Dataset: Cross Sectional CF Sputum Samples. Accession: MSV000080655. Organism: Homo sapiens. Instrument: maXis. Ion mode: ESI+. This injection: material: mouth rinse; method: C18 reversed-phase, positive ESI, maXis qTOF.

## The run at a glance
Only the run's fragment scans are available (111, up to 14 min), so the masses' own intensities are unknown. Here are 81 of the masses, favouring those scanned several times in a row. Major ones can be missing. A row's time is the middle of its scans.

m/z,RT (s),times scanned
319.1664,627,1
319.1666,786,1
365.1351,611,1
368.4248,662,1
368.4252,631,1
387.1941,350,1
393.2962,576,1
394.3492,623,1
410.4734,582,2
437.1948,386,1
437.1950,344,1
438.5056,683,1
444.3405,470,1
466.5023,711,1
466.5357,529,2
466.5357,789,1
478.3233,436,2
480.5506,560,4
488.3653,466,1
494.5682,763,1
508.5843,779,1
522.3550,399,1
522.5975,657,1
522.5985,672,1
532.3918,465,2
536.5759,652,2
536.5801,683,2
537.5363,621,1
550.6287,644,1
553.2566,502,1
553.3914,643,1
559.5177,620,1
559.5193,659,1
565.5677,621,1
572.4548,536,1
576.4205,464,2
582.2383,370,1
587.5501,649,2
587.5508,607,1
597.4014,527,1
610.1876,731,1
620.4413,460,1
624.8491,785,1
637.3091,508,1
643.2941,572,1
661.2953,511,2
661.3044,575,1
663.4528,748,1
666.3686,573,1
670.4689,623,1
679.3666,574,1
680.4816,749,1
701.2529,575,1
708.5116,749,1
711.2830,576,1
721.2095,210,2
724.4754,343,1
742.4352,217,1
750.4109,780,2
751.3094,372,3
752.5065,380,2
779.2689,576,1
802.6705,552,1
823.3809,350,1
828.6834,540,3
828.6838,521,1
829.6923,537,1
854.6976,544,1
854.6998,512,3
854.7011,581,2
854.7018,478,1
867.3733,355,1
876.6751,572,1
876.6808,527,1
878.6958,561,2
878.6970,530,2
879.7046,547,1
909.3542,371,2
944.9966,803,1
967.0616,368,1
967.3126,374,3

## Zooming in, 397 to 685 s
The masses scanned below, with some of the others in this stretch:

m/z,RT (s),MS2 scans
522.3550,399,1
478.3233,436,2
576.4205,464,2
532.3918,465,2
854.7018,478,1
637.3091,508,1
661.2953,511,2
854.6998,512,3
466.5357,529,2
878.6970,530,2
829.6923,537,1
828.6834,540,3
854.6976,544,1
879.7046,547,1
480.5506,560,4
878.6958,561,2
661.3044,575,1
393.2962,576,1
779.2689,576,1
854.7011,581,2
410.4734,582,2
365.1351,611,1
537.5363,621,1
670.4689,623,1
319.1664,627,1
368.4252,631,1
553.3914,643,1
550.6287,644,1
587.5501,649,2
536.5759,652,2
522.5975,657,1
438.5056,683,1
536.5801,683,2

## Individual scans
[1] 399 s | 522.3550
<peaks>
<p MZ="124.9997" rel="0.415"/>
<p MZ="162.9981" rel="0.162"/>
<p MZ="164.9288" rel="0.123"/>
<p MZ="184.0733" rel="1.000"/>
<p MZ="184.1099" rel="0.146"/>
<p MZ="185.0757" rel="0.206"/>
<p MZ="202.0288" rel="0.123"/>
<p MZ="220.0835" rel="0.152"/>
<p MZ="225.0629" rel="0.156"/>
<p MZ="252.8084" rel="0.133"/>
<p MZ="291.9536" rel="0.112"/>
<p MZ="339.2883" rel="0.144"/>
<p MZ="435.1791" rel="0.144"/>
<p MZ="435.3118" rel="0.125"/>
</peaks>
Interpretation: Composition C26H53NO7P+; not identified further.

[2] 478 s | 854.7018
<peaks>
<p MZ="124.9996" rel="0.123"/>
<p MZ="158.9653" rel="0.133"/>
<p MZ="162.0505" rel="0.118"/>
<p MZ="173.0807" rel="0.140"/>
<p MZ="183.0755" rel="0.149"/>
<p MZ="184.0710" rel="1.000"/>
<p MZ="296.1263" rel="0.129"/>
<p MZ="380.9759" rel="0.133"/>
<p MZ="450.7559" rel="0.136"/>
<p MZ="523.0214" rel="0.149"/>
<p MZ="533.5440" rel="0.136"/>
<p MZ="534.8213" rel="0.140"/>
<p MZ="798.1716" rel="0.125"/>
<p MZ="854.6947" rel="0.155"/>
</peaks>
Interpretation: Best ion formula, uncertain: C50H97NO7P+. A better scan would help confirm this.

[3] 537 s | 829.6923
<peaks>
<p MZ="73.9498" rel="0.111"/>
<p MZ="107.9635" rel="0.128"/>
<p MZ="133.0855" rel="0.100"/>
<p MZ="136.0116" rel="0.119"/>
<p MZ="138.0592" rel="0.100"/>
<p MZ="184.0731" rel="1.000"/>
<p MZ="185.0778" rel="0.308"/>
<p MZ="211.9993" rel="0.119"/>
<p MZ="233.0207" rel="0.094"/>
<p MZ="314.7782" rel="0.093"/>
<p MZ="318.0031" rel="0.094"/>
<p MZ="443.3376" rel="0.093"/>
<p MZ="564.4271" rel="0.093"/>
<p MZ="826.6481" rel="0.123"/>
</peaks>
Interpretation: Best ion formula, uncertain: C48H95NO7P+. What was isolated is the M+1 isotope of that ion. Confidence 0.51.

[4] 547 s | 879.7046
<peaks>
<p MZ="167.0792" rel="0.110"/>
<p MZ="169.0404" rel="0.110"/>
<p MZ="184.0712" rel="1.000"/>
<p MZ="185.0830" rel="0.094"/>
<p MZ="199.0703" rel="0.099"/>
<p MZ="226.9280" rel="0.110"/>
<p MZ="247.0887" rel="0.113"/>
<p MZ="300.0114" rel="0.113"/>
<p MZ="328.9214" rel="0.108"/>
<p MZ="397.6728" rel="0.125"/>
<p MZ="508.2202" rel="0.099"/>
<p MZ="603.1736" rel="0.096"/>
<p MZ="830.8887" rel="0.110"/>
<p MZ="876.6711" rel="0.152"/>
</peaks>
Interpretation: Best ion formula, uncertain: C52H97NO7P+. What was isolated is the M+1 isotope of that ion.

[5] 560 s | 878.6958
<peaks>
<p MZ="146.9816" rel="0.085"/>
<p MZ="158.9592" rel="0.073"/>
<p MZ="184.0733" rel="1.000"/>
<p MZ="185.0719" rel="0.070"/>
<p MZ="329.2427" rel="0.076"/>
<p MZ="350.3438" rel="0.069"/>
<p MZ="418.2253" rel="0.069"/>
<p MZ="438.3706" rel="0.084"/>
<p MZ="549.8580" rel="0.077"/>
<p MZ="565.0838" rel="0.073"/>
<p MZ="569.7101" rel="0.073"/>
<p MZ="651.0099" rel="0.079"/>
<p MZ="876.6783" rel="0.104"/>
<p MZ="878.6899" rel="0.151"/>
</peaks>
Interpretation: Best ion formula, uncertain: C52H97NO7P+. Confidence 0.63.
Peak formulas, by exact mass:
m/z 878.6899 C52H97NO7P+ (precursor)
m/z 350.3438 C23H44NO+
m/z 184.0733 C5H15NO4P+

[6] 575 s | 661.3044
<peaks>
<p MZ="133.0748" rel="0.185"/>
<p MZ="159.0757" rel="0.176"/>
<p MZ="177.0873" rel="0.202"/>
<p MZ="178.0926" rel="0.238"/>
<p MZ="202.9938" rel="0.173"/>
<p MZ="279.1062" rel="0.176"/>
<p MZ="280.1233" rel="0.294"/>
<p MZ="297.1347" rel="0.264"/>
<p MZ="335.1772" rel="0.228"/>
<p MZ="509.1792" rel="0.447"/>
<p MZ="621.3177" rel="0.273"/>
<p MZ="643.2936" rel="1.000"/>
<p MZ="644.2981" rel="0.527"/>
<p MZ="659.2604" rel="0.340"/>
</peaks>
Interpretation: Losses from the precursor: H2O to 643.2936.

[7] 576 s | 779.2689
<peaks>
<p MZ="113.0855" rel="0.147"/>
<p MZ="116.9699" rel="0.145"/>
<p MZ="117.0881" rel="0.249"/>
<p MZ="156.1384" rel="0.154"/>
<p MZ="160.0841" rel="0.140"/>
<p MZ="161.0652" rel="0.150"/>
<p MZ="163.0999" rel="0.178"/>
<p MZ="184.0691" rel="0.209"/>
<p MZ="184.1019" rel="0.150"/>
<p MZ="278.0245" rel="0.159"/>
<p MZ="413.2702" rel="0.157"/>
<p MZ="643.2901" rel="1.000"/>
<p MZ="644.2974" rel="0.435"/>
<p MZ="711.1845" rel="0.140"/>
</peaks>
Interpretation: Unknown.

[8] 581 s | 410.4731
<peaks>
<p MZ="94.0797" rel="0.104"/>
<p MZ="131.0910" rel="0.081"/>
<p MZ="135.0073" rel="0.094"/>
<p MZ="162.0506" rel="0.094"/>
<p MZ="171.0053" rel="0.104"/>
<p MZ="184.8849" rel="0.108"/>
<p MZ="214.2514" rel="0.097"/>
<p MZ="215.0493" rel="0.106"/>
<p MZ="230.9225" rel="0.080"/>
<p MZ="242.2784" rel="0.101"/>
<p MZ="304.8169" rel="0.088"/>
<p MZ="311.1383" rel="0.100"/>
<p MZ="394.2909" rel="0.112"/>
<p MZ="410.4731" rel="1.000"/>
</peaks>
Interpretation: Best ion formula, uncertain: C28H60N+. A better scan would help confirm this.

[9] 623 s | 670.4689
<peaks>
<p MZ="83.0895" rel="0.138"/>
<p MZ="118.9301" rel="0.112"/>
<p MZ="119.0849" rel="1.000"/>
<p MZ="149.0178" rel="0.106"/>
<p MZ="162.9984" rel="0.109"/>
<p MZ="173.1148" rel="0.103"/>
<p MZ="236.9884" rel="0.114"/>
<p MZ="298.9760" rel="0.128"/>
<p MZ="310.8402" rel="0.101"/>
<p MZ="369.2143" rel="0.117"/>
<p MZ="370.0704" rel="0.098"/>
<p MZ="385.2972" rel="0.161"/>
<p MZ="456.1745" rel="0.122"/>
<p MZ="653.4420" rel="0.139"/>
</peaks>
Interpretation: Best ion formula, uncertain: C40H64NO7+. Confidence 0.63.
Peak formulas, by exact mass:
m/z 653.4420 C40H61O7+
m/z 369.2143 C19H31NO6+•
m/z 119.0849 C9H11+

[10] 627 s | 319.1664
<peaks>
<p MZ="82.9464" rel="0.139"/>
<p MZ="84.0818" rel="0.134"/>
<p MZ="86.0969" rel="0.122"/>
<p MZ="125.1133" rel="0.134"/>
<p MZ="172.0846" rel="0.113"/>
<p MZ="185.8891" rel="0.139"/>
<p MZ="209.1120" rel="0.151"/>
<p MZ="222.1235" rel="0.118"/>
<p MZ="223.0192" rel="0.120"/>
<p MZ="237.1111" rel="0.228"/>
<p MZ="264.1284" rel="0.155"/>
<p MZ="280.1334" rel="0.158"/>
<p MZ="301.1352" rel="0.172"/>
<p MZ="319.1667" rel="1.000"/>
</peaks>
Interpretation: Low-mass fragments fit 86.0969 C5H12N+, 84.0818 C5H10N+. Commonly read as 86.0969 (leucine or isoleucine immonium), 84.0818 (lysine or pipecolate immonium), though other structures fit.

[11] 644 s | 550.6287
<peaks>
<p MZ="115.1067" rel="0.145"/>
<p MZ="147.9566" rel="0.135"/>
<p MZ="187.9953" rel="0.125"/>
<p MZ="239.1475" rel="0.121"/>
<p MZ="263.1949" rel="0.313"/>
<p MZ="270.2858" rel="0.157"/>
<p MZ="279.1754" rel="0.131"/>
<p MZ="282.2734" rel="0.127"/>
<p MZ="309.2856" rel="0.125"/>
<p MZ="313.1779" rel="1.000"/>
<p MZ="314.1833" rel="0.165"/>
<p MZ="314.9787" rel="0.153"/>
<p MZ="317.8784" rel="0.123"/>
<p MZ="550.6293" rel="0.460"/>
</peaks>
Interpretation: Best ion formula, uncertain: C38H80N+. Much of the strong signal is not assigned to this ion.

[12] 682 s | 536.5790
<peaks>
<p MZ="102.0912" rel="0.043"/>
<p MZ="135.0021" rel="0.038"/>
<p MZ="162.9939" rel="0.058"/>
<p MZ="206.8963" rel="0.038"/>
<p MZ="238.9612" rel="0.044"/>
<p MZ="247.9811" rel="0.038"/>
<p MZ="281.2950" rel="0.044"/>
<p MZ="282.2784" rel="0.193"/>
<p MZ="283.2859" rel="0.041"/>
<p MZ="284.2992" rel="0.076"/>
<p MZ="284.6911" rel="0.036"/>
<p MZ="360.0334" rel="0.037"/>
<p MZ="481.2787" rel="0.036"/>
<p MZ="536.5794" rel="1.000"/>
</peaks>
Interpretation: Best ion formula, uncertain: C36H74NO+. A better scan would help confirm this.

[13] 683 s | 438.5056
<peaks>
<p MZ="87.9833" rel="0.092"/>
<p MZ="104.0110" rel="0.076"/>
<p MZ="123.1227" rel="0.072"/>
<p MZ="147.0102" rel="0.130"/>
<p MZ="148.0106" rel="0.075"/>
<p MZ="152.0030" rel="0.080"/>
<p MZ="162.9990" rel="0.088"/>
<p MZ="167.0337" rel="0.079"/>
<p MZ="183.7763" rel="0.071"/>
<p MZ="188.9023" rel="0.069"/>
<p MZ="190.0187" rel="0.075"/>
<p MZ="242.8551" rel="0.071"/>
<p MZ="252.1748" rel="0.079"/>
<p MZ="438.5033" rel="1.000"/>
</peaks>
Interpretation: Best ion formula, uncertain: C30H64N+. A better scan would help confirm this.

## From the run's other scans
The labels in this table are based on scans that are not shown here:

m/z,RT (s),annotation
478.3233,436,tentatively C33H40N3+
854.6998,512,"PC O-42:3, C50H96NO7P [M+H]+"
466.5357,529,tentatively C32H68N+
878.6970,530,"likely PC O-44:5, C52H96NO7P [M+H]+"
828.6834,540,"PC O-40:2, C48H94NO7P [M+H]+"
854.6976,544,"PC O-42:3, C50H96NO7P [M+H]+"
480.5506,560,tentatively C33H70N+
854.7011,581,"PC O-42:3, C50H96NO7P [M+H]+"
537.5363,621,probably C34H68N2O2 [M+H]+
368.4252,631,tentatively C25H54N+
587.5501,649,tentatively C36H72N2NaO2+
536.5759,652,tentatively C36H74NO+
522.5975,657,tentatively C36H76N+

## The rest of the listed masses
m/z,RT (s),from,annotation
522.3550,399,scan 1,probably C26H53NO7P+
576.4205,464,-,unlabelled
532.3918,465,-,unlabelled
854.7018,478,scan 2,tentatively C50H97NO7P+
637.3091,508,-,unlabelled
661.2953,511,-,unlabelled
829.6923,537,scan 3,perhaps an isotope peak of C48H95NO7P+
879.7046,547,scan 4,perhaps an isotope peak of C52H97NO7P+
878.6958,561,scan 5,tentatively C52H97NO7P+
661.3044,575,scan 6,unlabelled
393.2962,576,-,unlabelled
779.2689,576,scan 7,unlabelled
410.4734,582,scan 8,tentatively C28H60N+
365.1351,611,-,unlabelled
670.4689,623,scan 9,tentatively C40H64NO7+
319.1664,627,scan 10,unlabelled
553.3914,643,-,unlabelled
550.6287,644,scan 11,tentatively C38H80N+ (the spectrum may be mixed)
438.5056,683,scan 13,tentatively C30H64N+
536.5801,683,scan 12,tentatively C36H74NO+